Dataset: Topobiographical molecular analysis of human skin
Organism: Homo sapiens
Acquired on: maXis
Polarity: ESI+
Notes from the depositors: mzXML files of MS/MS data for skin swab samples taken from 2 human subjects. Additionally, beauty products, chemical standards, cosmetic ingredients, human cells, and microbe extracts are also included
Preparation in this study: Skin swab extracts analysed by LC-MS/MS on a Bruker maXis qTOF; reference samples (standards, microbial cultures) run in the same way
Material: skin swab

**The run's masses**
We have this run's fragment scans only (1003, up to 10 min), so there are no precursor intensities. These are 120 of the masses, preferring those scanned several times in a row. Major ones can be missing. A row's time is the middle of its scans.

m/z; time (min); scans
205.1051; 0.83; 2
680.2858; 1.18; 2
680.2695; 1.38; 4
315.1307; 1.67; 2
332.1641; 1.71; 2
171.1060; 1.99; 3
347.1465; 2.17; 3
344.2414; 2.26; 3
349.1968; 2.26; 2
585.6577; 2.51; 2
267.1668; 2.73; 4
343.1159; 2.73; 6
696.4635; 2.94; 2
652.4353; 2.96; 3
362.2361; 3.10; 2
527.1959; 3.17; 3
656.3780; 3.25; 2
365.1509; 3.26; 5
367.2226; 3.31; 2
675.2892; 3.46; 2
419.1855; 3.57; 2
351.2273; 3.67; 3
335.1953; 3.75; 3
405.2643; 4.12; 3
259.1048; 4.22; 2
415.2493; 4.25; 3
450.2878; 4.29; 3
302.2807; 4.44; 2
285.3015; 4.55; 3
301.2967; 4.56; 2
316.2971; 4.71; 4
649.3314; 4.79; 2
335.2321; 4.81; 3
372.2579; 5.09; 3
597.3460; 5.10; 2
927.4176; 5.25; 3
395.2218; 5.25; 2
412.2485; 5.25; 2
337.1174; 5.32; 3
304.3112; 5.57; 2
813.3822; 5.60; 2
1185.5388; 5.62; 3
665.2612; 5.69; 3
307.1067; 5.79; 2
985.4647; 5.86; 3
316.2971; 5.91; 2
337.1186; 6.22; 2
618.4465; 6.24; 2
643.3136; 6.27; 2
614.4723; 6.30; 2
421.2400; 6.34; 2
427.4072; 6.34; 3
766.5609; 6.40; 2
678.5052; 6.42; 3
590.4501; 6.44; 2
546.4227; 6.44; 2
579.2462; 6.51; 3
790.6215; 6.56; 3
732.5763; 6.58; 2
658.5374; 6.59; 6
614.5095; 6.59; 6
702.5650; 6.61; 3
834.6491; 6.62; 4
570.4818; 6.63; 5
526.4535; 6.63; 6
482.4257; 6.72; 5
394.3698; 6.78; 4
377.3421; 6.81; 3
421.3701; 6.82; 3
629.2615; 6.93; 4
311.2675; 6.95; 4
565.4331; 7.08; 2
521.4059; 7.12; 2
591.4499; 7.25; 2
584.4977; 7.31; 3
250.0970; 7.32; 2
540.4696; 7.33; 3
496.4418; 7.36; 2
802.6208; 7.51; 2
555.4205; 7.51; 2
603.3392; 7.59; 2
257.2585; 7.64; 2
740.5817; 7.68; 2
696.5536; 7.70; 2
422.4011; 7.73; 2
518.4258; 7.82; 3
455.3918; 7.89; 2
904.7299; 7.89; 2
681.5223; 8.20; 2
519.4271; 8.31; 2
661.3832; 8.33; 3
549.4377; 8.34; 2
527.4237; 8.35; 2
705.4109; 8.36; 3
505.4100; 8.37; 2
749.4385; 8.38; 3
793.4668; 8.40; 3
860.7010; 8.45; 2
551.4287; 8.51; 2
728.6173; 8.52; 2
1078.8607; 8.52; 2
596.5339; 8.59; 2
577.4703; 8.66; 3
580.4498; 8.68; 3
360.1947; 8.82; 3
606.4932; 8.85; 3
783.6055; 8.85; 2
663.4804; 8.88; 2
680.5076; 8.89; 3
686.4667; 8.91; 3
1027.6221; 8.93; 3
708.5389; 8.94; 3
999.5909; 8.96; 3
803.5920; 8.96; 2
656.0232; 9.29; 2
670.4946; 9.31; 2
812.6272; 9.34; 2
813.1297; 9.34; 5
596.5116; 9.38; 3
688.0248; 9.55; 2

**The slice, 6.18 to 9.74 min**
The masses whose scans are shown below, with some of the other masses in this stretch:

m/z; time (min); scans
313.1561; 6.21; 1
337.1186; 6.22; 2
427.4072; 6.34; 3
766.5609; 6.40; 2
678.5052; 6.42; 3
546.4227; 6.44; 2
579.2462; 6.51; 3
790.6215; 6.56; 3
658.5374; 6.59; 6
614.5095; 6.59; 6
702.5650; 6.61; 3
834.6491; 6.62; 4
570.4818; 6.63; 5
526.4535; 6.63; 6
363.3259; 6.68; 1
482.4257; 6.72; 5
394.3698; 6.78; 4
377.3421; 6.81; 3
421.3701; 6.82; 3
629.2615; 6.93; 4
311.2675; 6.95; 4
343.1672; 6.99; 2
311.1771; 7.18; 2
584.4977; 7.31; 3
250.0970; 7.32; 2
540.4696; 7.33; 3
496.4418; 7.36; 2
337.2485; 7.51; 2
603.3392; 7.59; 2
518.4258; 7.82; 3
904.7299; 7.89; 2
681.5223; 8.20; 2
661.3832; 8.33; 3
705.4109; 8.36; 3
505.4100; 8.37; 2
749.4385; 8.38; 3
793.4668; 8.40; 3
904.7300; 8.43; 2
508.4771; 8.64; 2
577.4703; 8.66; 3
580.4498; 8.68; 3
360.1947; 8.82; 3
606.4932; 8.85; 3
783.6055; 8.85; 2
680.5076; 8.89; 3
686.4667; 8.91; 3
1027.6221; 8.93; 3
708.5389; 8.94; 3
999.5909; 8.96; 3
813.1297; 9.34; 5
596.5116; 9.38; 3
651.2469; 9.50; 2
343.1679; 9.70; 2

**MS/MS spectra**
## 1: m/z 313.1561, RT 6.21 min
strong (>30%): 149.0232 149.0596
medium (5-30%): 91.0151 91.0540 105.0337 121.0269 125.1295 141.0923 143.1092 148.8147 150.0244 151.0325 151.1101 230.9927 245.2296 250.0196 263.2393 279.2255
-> Ion formula probably C18H21N2O3+.
Peaks: 91.0540 C7H7+; 105.0337 C7H5O+; 121.0269 C7H5O2+ loss of C11H16N2O; 149.0232 C8H5O3+ loss of C10H16N2; 149.0596 C9H9O2+ loss of C9H12N2O; 151.1101 C10H15O+ loss of C8H6N2O2

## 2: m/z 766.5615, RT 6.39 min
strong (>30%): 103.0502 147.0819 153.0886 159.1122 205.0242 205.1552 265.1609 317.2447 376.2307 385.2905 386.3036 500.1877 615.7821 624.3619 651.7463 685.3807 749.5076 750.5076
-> Ion formula probably C40H81NO10P+.

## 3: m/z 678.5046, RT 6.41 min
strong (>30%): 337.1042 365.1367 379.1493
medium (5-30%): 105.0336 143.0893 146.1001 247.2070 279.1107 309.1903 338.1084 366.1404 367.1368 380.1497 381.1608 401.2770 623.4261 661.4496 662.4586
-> Ion formula probably C36H73NO8P+. This scan alone may not settle the call.

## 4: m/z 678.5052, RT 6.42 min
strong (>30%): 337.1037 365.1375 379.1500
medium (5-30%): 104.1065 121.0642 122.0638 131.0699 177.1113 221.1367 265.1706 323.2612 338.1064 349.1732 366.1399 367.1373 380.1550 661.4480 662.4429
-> Ion formula probably C36H73NO8P+.

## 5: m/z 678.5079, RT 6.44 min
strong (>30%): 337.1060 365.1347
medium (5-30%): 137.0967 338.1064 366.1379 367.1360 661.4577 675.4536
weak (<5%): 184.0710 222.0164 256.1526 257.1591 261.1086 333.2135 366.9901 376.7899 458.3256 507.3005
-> Ion formula probably C36H73NO8P+. Class: Glycerophospholipids.
Peaks: 137.0967 C9H13O+; 184.0710 C5H15NO4P+; 256.1526 C13H22NO4+; 458.3256 C21H49NO7P+; 507.3005 C25H48O8P+ loss of C11H25N

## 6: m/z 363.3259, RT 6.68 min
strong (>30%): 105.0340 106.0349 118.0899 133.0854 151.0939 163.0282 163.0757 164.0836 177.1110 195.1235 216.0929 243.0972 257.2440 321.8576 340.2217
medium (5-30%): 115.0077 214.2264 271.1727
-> Ion formula probably C22H44NaO2+. This ion alone may not settle the call. Much of the strong signal is not assigned to this ion.

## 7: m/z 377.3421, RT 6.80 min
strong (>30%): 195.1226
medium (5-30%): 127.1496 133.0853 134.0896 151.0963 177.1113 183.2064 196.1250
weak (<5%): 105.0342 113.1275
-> Ion formula probably C23H46NaO2+. This ion alone may not settle the call. Much of the strong signal is not assigned to this ion.

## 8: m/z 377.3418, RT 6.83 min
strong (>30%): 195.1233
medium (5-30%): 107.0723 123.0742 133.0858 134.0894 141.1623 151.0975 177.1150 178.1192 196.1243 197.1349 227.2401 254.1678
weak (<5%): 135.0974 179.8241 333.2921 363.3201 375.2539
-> Ion formula probably C23H46NaO2+. This ion alone may not settle the call. Much of the strong signal is not assigned to this ion.

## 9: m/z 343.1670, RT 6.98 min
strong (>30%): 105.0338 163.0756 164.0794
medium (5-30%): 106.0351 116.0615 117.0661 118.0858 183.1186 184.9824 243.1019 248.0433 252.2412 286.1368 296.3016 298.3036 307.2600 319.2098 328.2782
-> Ion formula probably C19H23N2O4+. This scan alone may not settle the call.
Peaks: 105.0338 C7H5O+; 117.0661 C4H9N2O2+; 118.0858 C5H12NO2+; 163.0756 C10H11O2+ loss of C9H12N2O2; 243.1019 C15H15O3+ loss of C4H8N2O

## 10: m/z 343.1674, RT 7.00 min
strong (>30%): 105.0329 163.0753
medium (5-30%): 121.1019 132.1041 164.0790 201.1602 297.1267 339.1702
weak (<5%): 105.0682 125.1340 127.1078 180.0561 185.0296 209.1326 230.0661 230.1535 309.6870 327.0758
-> Ion formula probably C19H23N2O4+. This scan alone may not settle the call.
Peaks: 105.0329 C7H5O+; 105.0682 C8H9+; 121.1019 C9H13+; 163.0753 C10H11O2+ loss of C9H12N2O2; 209.1326 C16H17+ loss of C3H6N2O4; 230.1535 C15H20NO+ loss of C4H3NO3

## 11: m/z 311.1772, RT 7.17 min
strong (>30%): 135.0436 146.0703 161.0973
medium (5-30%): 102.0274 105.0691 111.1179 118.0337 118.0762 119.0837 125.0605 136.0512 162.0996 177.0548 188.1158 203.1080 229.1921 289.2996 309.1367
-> Ion formula probably C19H23N2O2+. This scan alone may not settle the call.

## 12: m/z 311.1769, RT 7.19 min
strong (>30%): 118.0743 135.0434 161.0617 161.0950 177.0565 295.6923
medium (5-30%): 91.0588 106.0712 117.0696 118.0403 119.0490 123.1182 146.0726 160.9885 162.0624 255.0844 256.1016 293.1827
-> Ion formula probably C19H23N2O2+.

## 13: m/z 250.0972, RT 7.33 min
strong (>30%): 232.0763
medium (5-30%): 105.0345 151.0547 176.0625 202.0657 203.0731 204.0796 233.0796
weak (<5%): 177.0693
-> Likely metal adduct ion.

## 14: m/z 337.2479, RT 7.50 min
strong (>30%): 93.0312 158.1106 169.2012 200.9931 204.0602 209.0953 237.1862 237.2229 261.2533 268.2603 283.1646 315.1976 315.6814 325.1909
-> Ion formula probably C22H34NaO+. This ion alone may not settle the call.

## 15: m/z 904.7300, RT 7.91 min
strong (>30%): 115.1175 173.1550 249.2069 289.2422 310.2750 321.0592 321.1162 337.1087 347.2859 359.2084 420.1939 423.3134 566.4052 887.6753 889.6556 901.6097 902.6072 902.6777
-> Ion formula probably C58H98NO6+. This scan alone may not settle the call.

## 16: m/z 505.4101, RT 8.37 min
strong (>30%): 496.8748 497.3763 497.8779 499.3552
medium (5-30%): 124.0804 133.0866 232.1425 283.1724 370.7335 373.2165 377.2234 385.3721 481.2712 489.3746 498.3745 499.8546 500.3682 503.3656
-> Ion formula probably C28H57O7+. This ion alone may not settle the call. Much of the strong signal is not assigned to this ion.

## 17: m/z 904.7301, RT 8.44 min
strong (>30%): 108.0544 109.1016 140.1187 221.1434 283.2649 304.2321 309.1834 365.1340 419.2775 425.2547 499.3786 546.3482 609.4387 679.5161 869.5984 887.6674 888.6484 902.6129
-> Ion formula probably C58H98NO6+. This scan alone may not settle the call.
Peaks: 109.1016 C8H13+; 283.2649 C18H35O2+; 309.1834 C21H25O2+; 419.2775 C25H39O5+; 499.3786 C32H51O4+

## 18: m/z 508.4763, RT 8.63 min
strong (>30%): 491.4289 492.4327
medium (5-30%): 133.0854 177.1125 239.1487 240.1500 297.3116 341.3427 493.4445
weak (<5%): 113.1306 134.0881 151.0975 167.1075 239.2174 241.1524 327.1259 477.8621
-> Ion formula probably C32H62NO3+. This scan alone may not settle the call.

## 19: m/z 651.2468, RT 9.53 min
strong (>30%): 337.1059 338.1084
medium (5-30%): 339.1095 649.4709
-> Ion formula probably C32H46Cl2NaO8+. This ion alone may not settle the call.

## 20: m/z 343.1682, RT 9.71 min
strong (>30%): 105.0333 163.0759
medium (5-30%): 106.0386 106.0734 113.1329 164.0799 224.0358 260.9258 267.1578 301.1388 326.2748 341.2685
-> Ion formula probably C19H23N2O4+. This scan alone may not settle the call.
Peaks: 105.0333 C7H5O+; 113.1329 C8H17+; 163.0759 C10H11O2+ loss of C9H12N2O2; 301.1388 C18H21O4+ loss of CH2N2

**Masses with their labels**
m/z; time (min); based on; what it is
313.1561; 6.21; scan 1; tentatively C18H21N2O3+
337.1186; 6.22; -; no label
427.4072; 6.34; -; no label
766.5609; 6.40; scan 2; tentatively C40H81NO10P+, in a PEG-type series, so probably a contaminant
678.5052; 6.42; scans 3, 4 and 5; tentatively C36H73NO8P+, in a PEG-type series, so probably a contaminant
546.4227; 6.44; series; likely an ethoxylated polymer, in a series with steps of C2H4O
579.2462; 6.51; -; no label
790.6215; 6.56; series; likely an ethoxylated polymer, in a series with steps of C2H4O
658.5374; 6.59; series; likely an ethoxylated polymer, in a series with steps of C2H4O
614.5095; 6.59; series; likely an ethoxylated polymer, in a series with steps of C2H4O
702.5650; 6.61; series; likely an ethoxylated polymer, in a series with steps of C2H4O
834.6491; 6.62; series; likely an ethoxylated polymer, in a series with steps of C2H4O
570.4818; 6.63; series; likely an ethoxylated polymer, in a series with steps of C2H4O
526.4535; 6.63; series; likely an ethoxylated polymer, in a series with steps of C2H4O
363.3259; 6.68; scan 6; tentatively C22H44NaO2+ (the spectrum may be mixed)
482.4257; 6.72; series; likely an ethoxylated polymer, in a series with steps of C2H4O
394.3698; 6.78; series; likely an ethoxylated polymer, in a series with steps of C2H4O
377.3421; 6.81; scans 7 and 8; tentatively C23H46NaO2+ (the spectrum may be mixed)
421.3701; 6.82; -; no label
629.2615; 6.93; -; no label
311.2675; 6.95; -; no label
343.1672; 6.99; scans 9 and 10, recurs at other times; tentatively C19H23N2O4+ (perhaps background, or a peak's tail)
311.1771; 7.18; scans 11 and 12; tentatively C19H23N2O2+
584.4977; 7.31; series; likely an ethoxylated polymer, in a series with steps of C2H4O
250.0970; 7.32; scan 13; probably a metal adduct ion
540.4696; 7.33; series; likely an ethoxylated polymer, in a series with steps of C2H4O
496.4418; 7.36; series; likely an ethoxylated polymer, in a series with steps of C2H4O
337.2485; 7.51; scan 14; tentatively C22H34NaO+
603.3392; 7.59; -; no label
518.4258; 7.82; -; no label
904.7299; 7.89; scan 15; tentatively C58H98NO6+
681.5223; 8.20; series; likely an ethoxylated polymer, in a series with steps of C2H4O
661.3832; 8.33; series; likely an ethoxylated polymer, in a series with steps of C2H4O
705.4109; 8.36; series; likely an ethoxylated polymer, in a series with steps of C2H4O
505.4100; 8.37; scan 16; tentatively C28H57O7+ (the spectrum may be mixed), in a PEG-type series, so probably a contaminant
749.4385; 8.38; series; likely an ethoxylated polymer, in a series with steps of C2H4O
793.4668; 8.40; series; likely an ethoxylated polymer, in a series with steps of C2H4O
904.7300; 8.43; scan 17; tentatively C58H98NO6+, in a PEG-type series, so probably a contaminant
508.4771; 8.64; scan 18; tentatively C32H62NO3+, in a PEG-type series, so probably a contaminant
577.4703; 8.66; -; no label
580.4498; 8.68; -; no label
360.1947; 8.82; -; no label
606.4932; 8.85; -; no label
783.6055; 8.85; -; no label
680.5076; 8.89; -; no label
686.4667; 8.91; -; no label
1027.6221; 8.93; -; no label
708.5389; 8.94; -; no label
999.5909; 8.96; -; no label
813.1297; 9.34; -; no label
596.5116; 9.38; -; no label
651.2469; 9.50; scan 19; tentatively C32H46Cl2NaO8+
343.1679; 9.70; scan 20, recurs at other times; tentatively C19H23N2O4+ (perhaps background, or a peak's tail)